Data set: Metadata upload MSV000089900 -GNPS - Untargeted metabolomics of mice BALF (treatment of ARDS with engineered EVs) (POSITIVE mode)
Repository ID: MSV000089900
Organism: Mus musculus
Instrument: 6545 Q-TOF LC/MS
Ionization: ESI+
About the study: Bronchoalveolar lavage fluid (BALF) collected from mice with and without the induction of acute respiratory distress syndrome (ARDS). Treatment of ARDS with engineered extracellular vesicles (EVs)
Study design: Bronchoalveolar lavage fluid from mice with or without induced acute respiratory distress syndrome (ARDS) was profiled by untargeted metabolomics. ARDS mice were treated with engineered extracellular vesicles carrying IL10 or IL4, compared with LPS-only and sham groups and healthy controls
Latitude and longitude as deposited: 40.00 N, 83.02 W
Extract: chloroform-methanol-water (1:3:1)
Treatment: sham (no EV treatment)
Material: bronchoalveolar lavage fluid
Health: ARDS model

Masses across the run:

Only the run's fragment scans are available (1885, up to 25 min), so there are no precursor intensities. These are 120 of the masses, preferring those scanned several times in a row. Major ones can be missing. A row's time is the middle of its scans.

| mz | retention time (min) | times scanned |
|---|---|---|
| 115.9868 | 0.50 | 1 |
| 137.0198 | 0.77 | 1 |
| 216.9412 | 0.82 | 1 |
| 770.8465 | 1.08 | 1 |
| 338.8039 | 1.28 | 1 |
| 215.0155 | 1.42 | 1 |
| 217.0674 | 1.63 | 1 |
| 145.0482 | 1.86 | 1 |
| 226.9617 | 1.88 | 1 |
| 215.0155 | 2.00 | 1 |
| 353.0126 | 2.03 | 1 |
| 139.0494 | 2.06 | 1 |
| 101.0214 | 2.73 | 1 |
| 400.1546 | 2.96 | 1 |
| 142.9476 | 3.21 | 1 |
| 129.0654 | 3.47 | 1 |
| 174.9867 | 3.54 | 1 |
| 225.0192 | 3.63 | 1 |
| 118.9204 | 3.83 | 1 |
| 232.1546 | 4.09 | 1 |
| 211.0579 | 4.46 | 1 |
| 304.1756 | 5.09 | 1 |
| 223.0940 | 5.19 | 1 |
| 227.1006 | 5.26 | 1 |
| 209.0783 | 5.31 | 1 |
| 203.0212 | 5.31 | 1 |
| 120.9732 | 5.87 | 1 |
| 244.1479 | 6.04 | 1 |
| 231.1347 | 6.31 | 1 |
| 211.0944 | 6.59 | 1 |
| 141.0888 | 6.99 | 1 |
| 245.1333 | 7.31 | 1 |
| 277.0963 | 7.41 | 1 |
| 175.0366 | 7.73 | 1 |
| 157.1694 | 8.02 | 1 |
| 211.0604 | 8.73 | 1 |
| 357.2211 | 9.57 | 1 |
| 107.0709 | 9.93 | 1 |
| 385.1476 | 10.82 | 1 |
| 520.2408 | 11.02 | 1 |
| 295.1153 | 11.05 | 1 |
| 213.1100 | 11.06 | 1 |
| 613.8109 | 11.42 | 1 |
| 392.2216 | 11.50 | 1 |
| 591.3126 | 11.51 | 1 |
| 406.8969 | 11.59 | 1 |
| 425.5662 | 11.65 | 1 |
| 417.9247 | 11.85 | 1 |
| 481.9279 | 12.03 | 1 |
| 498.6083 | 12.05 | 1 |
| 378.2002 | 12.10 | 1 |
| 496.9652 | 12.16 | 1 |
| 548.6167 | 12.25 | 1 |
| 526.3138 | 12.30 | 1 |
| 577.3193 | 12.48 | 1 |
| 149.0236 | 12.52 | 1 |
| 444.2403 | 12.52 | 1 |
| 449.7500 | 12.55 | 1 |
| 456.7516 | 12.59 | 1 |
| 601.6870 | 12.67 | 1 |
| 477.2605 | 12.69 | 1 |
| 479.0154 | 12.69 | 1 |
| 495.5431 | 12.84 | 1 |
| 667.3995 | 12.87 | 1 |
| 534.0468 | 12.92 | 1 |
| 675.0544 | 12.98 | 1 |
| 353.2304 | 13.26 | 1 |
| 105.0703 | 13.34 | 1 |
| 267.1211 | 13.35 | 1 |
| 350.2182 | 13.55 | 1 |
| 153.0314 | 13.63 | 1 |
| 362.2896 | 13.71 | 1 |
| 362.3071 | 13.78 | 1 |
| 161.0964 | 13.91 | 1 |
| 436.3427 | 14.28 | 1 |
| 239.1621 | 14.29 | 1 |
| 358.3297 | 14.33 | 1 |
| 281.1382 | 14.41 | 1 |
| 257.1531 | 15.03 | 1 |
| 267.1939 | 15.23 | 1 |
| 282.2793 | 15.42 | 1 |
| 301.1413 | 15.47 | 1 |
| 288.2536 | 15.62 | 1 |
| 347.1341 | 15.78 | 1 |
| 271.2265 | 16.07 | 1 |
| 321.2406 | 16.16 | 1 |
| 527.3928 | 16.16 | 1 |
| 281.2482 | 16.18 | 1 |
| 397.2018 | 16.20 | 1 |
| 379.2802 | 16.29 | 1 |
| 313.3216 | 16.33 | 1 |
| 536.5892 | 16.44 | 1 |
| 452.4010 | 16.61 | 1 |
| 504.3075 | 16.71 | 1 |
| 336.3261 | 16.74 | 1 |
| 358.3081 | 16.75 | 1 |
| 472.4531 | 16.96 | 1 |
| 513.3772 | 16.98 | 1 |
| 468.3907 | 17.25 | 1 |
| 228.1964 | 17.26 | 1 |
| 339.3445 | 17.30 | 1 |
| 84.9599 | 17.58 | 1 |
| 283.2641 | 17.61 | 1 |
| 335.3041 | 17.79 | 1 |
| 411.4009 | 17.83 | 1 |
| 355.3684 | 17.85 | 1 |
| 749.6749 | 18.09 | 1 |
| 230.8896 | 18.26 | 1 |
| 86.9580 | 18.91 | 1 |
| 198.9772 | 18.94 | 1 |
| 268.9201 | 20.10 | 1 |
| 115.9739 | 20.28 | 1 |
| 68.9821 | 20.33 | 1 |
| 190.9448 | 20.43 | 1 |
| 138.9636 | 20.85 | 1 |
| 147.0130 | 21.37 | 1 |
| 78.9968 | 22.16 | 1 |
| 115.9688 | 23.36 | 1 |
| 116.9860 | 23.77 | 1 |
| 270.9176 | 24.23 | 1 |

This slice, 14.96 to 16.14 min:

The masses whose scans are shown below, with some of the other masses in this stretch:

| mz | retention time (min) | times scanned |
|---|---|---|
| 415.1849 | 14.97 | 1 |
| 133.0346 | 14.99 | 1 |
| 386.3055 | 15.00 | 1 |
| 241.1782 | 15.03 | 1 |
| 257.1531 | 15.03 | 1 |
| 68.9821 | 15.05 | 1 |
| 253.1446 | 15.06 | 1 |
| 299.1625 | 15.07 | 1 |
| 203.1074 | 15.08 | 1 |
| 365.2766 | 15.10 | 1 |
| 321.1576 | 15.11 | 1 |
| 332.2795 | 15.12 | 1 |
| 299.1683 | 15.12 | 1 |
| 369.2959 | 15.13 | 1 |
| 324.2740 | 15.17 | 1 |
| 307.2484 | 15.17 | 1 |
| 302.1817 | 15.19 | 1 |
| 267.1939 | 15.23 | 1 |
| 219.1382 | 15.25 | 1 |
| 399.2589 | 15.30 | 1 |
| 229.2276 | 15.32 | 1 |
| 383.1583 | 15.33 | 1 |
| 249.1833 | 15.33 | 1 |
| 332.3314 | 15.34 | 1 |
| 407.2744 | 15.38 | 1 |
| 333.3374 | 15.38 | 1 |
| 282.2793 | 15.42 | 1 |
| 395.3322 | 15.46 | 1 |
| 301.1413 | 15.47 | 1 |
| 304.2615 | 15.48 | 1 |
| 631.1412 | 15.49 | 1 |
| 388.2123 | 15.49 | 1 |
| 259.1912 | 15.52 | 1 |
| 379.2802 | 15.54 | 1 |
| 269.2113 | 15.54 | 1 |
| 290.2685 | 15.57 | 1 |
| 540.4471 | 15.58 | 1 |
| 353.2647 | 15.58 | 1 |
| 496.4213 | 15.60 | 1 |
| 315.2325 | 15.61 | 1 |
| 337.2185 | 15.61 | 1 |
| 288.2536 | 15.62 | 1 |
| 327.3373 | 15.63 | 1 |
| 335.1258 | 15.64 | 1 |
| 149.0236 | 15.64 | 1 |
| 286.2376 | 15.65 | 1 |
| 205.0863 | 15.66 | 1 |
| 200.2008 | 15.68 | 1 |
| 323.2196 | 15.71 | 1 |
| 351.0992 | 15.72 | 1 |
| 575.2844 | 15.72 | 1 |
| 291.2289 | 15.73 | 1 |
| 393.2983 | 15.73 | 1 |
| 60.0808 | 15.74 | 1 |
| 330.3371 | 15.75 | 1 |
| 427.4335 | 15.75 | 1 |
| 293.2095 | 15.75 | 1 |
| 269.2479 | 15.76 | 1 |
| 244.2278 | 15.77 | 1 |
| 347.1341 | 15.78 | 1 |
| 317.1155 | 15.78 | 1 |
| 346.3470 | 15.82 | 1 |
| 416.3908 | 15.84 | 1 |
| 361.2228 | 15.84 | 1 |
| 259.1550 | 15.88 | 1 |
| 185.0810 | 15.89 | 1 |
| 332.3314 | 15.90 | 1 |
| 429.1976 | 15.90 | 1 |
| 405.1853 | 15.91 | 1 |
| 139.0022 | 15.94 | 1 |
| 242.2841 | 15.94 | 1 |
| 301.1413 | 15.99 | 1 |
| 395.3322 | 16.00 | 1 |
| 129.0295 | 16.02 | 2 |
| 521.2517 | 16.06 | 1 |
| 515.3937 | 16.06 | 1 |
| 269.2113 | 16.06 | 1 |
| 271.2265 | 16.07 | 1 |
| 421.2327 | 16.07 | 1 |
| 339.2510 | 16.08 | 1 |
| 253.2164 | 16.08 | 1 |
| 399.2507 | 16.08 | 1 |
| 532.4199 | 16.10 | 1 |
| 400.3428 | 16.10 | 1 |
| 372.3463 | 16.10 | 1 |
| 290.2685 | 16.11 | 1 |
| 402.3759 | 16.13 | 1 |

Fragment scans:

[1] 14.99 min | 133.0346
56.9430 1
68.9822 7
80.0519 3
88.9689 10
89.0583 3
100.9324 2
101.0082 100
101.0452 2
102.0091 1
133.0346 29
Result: Likely magnesium adduct ion: MgC3H9O4+. A better scan would help confirm this.

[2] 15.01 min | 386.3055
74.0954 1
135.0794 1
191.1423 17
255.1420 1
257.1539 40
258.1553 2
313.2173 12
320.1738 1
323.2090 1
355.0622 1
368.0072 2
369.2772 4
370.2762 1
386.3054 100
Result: Tentatively 2,2'-Methylenebis(6-tert-butyl-4-ethylphenol), CCc1cc(Cc2cc(CC)cc(C(C)(C)C)c2O)c(O)c(C(C)(C)C)c1 or a related isomer (C25H36O2, [M+NH4]+).
Assigned peaks: 386.3054 C25H40NO2+ precursor | 369.2772 C25H37O2+ (loss of NH3) | 313.2173 C21H29O2+ (loss of C4H11N) | 257.1539 C17H21O2+ | 191.1423 C13H19O+
Possible structures for C25H36O2 [M+NH4]+ (probability): 2,2'-Methylenebis(6-tert-butyl-4-ethylphenol), CCc1cc(Cc2cc(CC)cc(C(C)(C)C)c2O)c(O)c(C(C)(C)C)c1: 49% | Cc1cc(C(C)(C)C)c(O)c(C)c1Cc1c(C)cc(C(C)(C)C)c(O)c1C: 17% | not listed: 34%

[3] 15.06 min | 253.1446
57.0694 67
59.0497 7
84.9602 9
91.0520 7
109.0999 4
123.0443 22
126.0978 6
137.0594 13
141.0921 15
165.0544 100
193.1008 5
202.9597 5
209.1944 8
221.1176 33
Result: Ion C14H21O4+, likely [M+H]+ of C14H20O4; structure open.
Assigned peaks: 221.1176 C13H17O3+ (loss of CH4O) | 165.0544 C9H9O3+ (loss of C5H12O) | 141.0921 C8H13O2+ | 137.0594 C8H9O2+ | 123.0443 C7H7O2+ | 109.0999 C8H13+ | 59.0497 C3H7O+ | 57.0694 C4H9+

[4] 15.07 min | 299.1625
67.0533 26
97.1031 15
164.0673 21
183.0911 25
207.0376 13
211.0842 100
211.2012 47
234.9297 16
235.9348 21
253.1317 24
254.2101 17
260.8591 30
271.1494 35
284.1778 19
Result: The ion is C17H24NaO3+. Another ion of the same compound would help confirm this. Some main peaks are unassigned, so the spectrum may be mixed.

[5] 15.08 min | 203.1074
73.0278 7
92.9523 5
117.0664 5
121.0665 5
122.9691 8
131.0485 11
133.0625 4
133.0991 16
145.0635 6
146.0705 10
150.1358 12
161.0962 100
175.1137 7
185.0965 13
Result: The ion is C13H15O2+.
Assigned peaks: 185.0965 C13H13O+ (loss of H2O) | 161.0962 C11H13O+ (loss of C2H2O) | 145.0635 C10H9O+ (loss of C3H6O) | 133.0991 C10H13+ (loss of C3H2O2) | 131.0485 C9H7O+ (loss of C4H8O) | 73.0278 C3H5O2+

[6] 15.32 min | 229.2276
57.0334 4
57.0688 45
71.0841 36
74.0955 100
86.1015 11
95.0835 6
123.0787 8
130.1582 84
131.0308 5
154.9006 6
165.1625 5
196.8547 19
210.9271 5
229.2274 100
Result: Ion C13H29N2O+, likely [M+H]+ of C13H28N2O; structure open. Likely class: Organic carbonic acids and derivatives.
Assigned peaks: 229.2274 C13H29N2O+ precursor | 165.1625 C12H21+ | 130.1582 C8H20N+ (loss of C5H9NO) | 123.0787 C8H11O+ | 95.0835 C7H11+ | 74.0955 C4H12N+ | 71.0841 C5H11+ | 57.0688 C4H9+ | 57.0334 C3H5O+
Possible structures for C13H28N2O [M+H]+ (probability): 1-butyl-3-octylurea, CCCCCCCCNC(=O)NCCCC: 48% | not listed: 52%

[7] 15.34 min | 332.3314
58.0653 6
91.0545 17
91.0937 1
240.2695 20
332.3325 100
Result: [M]+ of C23H42N: Benzyl-dimethyl-tetradecylammonium, CCCCCCCCCCCCCC[N+](C)(C)Cc1ccccc1, or an isomer much like it.
Assigned peaks: 332.3325 C23H42N+ precursor | 240.2695 C16H34N+ (loss of C7H8) | 91.0545 C7H7+ | 58.0653 C3H8N+

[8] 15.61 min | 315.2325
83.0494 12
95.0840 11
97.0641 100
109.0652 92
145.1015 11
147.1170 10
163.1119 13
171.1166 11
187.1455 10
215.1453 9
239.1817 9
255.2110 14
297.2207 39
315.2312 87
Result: [M+H]+ of C21H30O2. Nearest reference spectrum progesterone, CC(=O)C1CCC2C3CCC4=CC(=O)CCC4(C)C3CCC12C; the fit is partial, so an isomer is as likely. Ambiguous: CC(=O)C1CCC2C3CC=C4CC(=O)CCC4(C)C3CCC12C fits too.
Assigned peaks: 315.2312 C21H31O2+ precursor | 297.2207 C21H29O+ (loss of H2O) | 255.2110 C19H27+ (loss of C2H4O2) | 187.1455 C14H19+ | 171.1166 C13H15+ | 163.1119 C11H15O+ | 147.1170 C11H15+ | 145.1015 C11H13+ | 109.0652 C7H9O+ | 97.0641 C6H9O+ | 95.0840 C7H11+ | 83.0494 C5H7O+

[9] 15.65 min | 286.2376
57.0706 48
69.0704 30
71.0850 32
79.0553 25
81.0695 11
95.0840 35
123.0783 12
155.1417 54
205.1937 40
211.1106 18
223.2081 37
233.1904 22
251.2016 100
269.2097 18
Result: Ion C16H32NO3+, likely [M+NH4]+ of C16H28O3; structure open.
Assigned peaks: 269.2097 C16H29O3+ (loss of NH3) | 251.2016 C16H27O2+ (loss of H2O + NH3) | 233.1904 C16H25O+ (loss of 2 H2O + NH3) | 205.1937 C15H25+ | 155.1417 C10H19O+ | 123.0783 C8H11O+ | 95.0840 C7H11+ | 81.0695 C6H9+ | 79.0553 C6H7+ | 71.0850 C5H11+ | 69.0704 C5H9+ | 57.0706 C4H9+

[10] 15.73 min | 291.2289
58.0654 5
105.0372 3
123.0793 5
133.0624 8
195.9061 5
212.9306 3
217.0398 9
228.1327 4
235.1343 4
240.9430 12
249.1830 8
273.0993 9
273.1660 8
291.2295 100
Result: The ion is C17H32NaO2+. Another ion of the same compound would help confirm this.

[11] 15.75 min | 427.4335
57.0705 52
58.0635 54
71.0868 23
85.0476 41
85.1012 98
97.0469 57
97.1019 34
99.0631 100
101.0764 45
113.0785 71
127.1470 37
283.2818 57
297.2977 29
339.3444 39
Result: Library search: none. No confident formula.

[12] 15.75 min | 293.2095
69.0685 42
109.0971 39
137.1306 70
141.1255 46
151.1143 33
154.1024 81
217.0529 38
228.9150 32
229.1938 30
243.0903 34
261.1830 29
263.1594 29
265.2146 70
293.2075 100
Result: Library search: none. No confident formula. Precursor loses CO to 265.2146, CH4O to 261.1830, CH2O2 + H2O to 229.1938.

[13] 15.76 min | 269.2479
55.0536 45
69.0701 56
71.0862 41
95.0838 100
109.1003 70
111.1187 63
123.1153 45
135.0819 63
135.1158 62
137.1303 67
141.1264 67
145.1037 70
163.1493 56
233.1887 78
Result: Best ion formula, uncertain: C17H33O2+.
Assigned peaks: 141.1264 C9H17O+ | 137.1303 C10H17+ | 135.1158 C10H15+ | 123.1153 C9H15+ | 109.1003 C8H13+ | 95.0838 C7H11+ | 71.0862 C5H11+ | 69.0701 C5H9+ | 55.0536 C4H7+

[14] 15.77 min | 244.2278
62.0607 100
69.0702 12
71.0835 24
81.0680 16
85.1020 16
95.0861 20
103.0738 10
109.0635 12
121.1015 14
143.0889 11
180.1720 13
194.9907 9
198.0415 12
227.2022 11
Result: Lipid: NAE 12:0 (C14H29NO2, [M+H]+).
Assigned peaks: 227.2022 C14H27O2+ (loss of NH3) | 121.1015 C9H13+ | 109.0635 C7H9O+ | 103.0738 C5H11O2+ | 95.0861 C7H11+ | 85.1020 C6H13+ | 81.0680 C6H9+ | 71.0835 C5H11+ | 69.0702 C5H9+ | 62.0607 C2H8NO+

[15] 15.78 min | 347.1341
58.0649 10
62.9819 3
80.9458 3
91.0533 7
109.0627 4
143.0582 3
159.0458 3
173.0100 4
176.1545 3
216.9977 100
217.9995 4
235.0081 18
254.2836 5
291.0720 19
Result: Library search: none. No confident formula. Precursor loses C4H8 to 291.0720.

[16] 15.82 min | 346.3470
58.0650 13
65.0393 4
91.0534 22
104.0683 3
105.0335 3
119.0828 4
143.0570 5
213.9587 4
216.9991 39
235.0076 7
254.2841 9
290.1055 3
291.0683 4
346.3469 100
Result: The ion is C24H44N+.

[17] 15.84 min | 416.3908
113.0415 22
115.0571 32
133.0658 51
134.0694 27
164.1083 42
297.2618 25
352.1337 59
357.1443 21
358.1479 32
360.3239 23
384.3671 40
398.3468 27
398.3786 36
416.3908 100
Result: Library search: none. No confident formula. Precursor loses H2O to 398.3786, CH4O to 384.3671.

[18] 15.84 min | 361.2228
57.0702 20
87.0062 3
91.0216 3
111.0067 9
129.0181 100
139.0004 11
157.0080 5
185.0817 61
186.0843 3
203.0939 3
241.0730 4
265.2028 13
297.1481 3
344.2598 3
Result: C18H32O7, seen as [M+H]+. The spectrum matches Tributyl citrate, O=C(CC(O)(CC(=O)OCCCC)C(=O)OCCCC)OCCCC (MSI level 2).
Assigned peaks: 185.0817 C9H13O4+ | 129.0181 C5H5O4+ | 111.0067 C5H3O3+ | 57.0702 C4H9+

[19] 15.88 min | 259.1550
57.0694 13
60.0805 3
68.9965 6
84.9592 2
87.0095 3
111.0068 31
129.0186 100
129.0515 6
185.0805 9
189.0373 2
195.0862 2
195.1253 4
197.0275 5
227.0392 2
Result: Ion C13H23O5+, likely [M+H]+ of C13H22O5; structure open.
Assigned peaks: 185.0805 C9H13O4+ (loss of C4H10O) | 129.0186 C5H5O4+ | 111.0068 C5H3O3+ | 68.9965 C3HO2+ | 57.0694 C4H9+
Possible structures for C13H22O5 [M+H]+ (probability): bis(2-methylpropyl) 3-oxopentanedioate, CC(C)COC(=O)CC(=O)CC(=O)OCC(C)C: 13% | dibutyl 3-oxopentanedioate, CCCCOC(=O)CC(=O)CC(=O)OCCCC: 8% | dibutyl 2-acetylpropanedioate, CCCCOC(=O)C(C(C)=O)C(=O)OCCCC: 6% | bis(2-methylpropyl) 2-acetylpropanedioate, CC(=O)C(C(=O)OCC(C)C)C(=O)OCC(C)C: 5% | not listed: 68%

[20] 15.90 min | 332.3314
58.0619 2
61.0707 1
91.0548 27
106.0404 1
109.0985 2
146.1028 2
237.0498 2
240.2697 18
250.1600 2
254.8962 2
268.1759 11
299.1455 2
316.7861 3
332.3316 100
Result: [M]+ of C23H42N: Benzyl-dimethyl-tetradecylammonium, CCCCCCCCCCCCCC[N+](C)(C)Cc1ccccc1, or an isomer much like it.
Assigned peaks: 332.3316 C23H42N+ precursor | 240.2697 C16H34N+ (loss of C7H8) | 91.0548 C7H7+
Possible structures for C23H42N [M]+ (probability): Benzyl-dimethyl-tetradecylammonium, CCCCCCCCCCCCCC[N+](C)(C)Cc1ccccc1: 39% | not listed: 61%

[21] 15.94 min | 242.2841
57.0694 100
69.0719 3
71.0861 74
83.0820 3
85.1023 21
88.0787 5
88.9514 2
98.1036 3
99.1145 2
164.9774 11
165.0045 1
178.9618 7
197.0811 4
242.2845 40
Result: The ion is C16H36N+.
Assigned peaks: 242.2845 C16H36N+ precursor | 85.1023 C6H13+ | 71.0861 C5H11+ | 57.0694 C4H9+

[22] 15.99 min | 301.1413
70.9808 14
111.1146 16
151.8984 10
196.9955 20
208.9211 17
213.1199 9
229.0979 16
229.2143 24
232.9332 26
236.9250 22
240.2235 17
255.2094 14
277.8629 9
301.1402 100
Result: Best ion formula, uncertain: C16H22NaO4+. A better scan would help confirm this. Some main peaks are unassigned, so the spectrum may be mixed.

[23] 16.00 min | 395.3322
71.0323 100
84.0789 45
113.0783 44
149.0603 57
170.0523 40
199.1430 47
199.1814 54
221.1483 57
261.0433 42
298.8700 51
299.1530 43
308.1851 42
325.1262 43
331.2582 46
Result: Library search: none. No confident formula.

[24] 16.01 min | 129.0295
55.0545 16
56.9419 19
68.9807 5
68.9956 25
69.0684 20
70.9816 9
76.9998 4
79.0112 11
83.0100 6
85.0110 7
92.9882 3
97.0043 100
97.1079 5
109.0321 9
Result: Likely inorganic or metal-containing ion. A better scan would help confirm this.

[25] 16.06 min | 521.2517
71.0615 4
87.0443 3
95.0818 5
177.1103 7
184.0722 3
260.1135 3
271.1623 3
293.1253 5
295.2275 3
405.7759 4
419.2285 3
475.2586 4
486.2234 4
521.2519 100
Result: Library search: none. No confident formula.

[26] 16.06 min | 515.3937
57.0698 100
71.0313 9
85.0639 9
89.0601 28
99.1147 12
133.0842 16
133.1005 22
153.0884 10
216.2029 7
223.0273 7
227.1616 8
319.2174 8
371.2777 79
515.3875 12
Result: Best ion formula, uncertain: C29H55O7+.
Assigned peaks: 515.3875 C29H55O7+ precursor | 371.2777 C21H39O5+ | 227.1616 C13H23O3+ | 133.1005 C10H13+ | 99.1147 C7H15+ | 85.0639 C5H9O+ | 57.0698 C4H9+
Possible structures for C29H54O7 [M+H]+ (probability): CCCCCCCC(=O)OCC(CO)(COC(=O)CCCCCCC)COC(=O)CCCCCCC: 21% | CCCCC(CC)C(=O)OCC(CO)(COC(=O)C(CC)CCCC)COC(=O)C(CC)CCCC: 16% | not listed: 63%

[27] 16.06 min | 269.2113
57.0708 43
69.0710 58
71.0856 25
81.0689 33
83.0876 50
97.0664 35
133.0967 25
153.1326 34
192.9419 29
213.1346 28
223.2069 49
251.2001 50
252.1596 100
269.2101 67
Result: The ion is C16H29O3+.
Assigned peaks: 269.2101 C16H29O3+ precursor | 251.2001 C16H27O2+ (loss of H2O) | 223.2069 C15H27O+ (loss of CH2O2) | 97.0664 C6H9O+ | 81.0689 C6H9+ | 71.0856 C5H11+ | 69.0710 C5H9+ | 57.0708 C4H9+

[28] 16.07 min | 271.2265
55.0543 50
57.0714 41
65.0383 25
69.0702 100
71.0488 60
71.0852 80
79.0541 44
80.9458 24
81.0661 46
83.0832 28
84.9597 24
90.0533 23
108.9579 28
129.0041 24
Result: The ion is C16H31O3+.
Assigned peaks: 79.0541 C6H7+ | 71.0852 C5H11+ | 71.0488 C4H7O+ | 69.0702 C5H9+ | 65.0383 C5H5+ | 57.0714 C4H9+ | 55.0543 C4H7+

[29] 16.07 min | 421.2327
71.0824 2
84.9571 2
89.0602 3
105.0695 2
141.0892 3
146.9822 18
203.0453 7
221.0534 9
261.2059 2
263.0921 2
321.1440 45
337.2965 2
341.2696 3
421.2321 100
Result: Ion C18H39NaO7P+, likely [M+Na]+ of C18H39O7P; structure open.
Assigned peaks: 421.2321 C18H39NaO7P+ precursor | 321.1440 C12H27NaO6P+ | 105.0695 C8H9+ | 89.0602 C4H9O2+
Possible structures for C18H39O7P [M+Na]+ (probability): Tri(butoxyethyl)phosphate, CCCCOCCOP(=O)(OCCOCCCC)OCCOCCCC: 17% | not listed: 83%

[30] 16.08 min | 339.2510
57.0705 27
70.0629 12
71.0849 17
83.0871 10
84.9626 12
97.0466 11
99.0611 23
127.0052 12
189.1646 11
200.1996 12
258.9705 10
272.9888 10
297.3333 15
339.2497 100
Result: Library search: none. No confident formula.

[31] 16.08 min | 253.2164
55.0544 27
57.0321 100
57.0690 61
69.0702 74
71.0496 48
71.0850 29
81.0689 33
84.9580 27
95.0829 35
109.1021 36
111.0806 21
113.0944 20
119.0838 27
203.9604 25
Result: Best ion formula, uncertain: C16H29O2+.
Assigned peaks: 119.0838 C9H11+ | 113.0944 C7H13O+ | 111.0806 C7H11O+ | 109.1021 C8H13+ | 81.0689 C6H9+ | 71.0850 C5H11+ | 71.0496 C4H7O+ | 69.0702 C5H9+ | 57.0690 C4H9+ | 57.0321 C3H5O+ | 55.0544 C4H7+

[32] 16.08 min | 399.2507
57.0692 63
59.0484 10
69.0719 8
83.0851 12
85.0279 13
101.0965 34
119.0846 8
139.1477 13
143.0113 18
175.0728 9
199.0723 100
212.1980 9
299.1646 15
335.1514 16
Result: Appears at about the same time as scan 29, and together they fit one molecule, C18H39O7P, as [M+Na]+ there and [M+H]+ here. Formula C18H39O7P, ion [M+H]+. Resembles Tri(butoxyethyl)phosphate (CCCCOCCOP(=O)(OCCOCCCC)OCCOCCCC) but not peak for peak; possibly an isomer.
Assigned peaks: 199.0723 C6H16O5P+ | 101.0965 C6H13O+ | 83.0851 C6H11+ | 59.0484 C3H7O+ | 57.0692 C4H9+

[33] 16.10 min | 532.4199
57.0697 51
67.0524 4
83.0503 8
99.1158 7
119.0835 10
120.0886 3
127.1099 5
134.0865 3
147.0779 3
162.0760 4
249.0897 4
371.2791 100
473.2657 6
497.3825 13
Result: Ion C29H58NO7+, likely [M+NH4]+ of C29H54O7; structure open. Likely class: Fatty Acyls.
Assigned peaks: 497.3825 C29H53O6+ (loss of H2O + NH3) | 371.2791 C21H39O5+ | 127.1099 C8H15O+ | 119.0835 C9H11+ | 99.1158 C7H15+ | 83.0503 C5H7O+ | 67.0524 C5H7+ | 57.0697 C4H9+
Possible structures for C29H54O7 [M+NH4]+ (probability): CCCCC(CC)C(=O)OCC(CO)(COC(=O)C(CC)CCCC)COC(=O)C(CC)CCCC: 39% | CCCC(CCC)C(=O)OCC(CO)(COC(=O)C(CCC)CCC)COC(=O)C(CCC)CCC (in silico): 5% | CCCCCCCC(=O)OCC(CO)(COC(=O)CCCCCCC)COC(=O)CCCCCCC: 3% | not listed: 53%

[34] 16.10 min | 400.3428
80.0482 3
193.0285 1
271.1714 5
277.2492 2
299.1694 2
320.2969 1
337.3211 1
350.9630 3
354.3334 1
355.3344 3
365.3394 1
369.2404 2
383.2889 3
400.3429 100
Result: Best ion formula, uncertain: C23H46NO4+. A better scan would help confirm this.

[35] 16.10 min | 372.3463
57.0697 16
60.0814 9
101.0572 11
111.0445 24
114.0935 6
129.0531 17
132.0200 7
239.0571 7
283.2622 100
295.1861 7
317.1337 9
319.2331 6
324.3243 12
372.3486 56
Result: Best ion formula, uncertain: C22H46NO3+.
Assigned peaks: 372.3486 C22H46NO3+ precursor | 324.3243 C21H42NO+ (loss of CH4O2) | 283.2622 C18H35O2+ (loss of C4H11NO) | 129.0531 C6H9O3+ | 111.0445 C6H7O2+ | 60.0814 C3H10N+ | 57.0697 C4H9+

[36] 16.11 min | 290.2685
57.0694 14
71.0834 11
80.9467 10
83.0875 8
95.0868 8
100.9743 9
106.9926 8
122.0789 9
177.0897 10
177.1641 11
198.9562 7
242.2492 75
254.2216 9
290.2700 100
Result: Best ion formula, uncertain: C16H36NO3+.
Assigned peaks: 290.2700 C16H36NO3+ precursor | 242.2492 C15H32NO+ (loss of CH4O2) | 177.1641 C13H21+ | 95.0868 C7H11+ | 57.0694 C4H9+

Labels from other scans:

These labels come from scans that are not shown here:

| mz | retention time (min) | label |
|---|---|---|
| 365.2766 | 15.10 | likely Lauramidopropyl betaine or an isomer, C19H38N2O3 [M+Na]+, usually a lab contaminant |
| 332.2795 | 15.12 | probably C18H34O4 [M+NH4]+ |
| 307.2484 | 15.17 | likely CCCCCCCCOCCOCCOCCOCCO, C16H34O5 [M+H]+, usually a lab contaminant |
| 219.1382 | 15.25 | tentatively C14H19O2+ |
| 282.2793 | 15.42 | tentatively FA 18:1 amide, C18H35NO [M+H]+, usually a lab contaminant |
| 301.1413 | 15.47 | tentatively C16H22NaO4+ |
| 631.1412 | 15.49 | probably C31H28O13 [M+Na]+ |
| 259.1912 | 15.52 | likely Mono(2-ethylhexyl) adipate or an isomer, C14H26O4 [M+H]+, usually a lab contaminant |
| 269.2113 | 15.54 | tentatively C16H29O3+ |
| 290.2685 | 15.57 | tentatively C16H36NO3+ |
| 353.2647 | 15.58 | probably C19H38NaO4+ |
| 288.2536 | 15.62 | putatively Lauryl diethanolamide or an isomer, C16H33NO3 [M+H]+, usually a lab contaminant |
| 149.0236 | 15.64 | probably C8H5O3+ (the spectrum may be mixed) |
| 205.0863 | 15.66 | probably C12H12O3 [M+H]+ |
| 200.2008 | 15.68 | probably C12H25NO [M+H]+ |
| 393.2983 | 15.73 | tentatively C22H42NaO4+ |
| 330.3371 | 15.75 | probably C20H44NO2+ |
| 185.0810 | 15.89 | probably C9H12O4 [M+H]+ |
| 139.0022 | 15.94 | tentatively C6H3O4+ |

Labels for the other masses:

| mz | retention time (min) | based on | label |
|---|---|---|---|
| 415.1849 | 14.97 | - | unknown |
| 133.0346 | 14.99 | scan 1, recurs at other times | probably a magnesium adduct ion (perhaps background, or a peak's tail) |
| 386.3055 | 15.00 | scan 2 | tentatively 2,2'-Methylenebis(6-tert-butyl-4-ethylphenol) or an isomer, C25H36O2 [M+NH4]+, usually a lab contaminant |
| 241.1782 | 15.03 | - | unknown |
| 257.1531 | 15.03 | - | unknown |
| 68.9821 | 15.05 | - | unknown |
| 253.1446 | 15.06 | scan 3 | probably C14H20O4 [M+H]+ |
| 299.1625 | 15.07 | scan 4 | probably C17H24NaO3+ (the spectrum may be mixed) |
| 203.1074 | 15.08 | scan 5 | C13H15O2+ |
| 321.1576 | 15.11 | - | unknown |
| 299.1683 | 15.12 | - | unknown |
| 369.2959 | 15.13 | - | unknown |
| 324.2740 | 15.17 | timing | probably [M+NH4]+ of the molecule that gives 307.2484 (likely CCCCCCCCOCCOCCOCCOCCO), usually a lab contaminant |
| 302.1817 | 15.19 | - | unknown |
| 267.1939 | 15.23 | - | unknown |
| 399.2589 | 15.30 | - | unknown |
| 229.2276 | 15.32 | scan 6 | probably C13H28N2O [M+H]+ |
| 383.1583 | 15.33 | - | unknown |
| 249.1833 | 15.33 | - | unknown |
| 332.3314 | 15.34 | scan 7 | Benzyl-dimethyl-tetradecylammonium or an isomer, C23H42N [M]+, usually a lab contaminant |
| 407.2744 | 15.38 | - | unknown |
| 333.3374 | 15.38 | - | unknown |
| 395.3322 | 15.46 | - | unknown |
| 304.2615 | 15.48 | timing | probably [M+Na]+ of the molecule that gives 282.2793 (tentatively FA 18:1 amide), usually a lab contaminant |
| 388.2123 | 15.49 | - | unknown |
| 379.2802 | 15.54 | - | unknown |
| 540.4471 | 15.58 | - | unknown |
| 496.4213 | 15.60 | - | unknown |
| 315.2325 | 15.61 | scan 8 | tentatively progesterone or an isomer, C21H30O2 [M+H]+ |
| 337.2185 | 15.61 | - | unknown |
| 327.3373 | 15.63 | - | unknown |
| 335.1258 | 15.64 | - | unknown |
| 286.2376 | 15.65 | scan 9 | probably C16H28O3 [M+NH4]+ |
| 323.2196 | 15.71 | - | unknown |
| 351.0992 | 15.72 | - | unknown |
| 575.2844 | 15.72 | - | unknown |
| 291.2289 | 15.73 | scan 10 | probably C17H32NaO2+ |
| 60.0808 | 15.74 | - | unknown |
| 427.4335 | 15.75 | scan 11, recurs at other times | unknown (perhaps background, or a peak's tail) |
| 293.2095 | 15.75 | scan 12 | unknown |
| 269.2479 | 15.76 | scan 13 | tentatively C17H33O2+ |
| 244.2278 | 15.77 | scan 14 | NAE 12:0, C14H29NO2 [M+H]+ |
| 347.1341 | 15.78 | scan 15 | unknown |
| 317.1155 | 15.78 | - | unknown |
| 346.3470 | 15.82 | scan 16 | probably C24H44N+ |
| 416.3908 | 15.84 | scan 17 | unknown |
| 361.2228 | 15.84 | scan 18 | putatively Tributyl citrate, C18H32O7 [M+H]+, usually a lab contaminant |
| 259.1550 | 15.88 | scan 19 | probably C13H22O5 [M+H]+ |
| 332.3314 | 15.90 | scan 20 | Benzyl-dimethyl-tetradecylammonium or an isomer, C23H42N [M]+, usually a lab contaminant |
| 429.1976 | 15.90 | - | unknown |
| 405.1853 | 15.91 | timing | probably [M+2Na-H]+ of the molecule that gives 361.2228 (putatively Tributyl citrate), usually a lab contaminant |
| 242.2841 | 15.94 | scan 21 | C16H36N+ |
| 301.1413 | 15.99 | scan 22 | tentatively C16H22NaO4+ (the spectrum may be mixed) |
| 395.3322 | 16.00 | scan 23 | unknown |
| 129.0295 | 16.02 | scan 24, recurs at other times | probably an inorganic or metal-containing ion (perhaps background, or a peak's tail) |
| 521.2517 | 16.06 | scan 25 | unknown |
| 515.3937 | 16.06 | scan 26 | tentatively C29H55O7+ |
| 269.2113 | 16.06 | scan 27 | C16H29O3+ |
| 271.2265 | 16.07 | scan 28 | C16H31O3+ |
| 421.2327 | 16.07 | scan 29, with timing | probably [M+Na]+ of the molecule that gives 399.2507 (tentatively Tri(butoxyethyl)phosphate or an isomer), usually a lab contaminant |
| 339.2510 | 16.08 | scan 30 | unknown |
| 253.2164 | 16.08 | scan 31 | tentatively C16H29O2+ |
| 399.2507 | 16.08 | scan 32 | tentatively Tri(butoxyethyl)phosphate or an isomer, C18H39O7P [M+H]+, usually a lab contaminant |
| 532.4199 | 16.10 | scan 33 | probably C29H54O7 [M+NH4]+ |
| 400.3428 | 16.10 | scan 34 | tentatively C23H46NO4+ |
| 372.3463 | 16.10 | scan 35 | tentatively C22H46NO3+ |
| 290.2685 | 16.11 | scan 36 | tentatively C16H36NO3+ |
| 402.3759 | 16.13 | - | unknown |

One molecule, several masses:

- At 15.17 min, 2 masses probably come from one molecule, likely CCCCCCCCOCCOCCOCCOCCO (C16H34O5), usually a lab contaminant: 307.2484 [M+H]+ and 324.2740 [M+NH4]+.
- At 15.42 min, 2 masses probably come from one molecule, tentatively FA 18:1 amide (C18H35NO), usually a lab contaminant: 282.2793 [M+H]+ and 304.2615 [M+Na]+.
- At 15.84 min, 2 masses probably come from one molecule, putatively Tributyl citrate (C18H32O7), usually a lab contaminant: 361.2228 [M+H]+ and 405.1853 [M+2Na-H]+.
- At 16.08 min, 2 masses probably come from one molecule, tentatively Tri(butoxyethyl)phosphate or an isomer (C18H39O7P), usually a lab contaminant: 399.2507 [M+H]+ and 421.2327 [M+Na]+.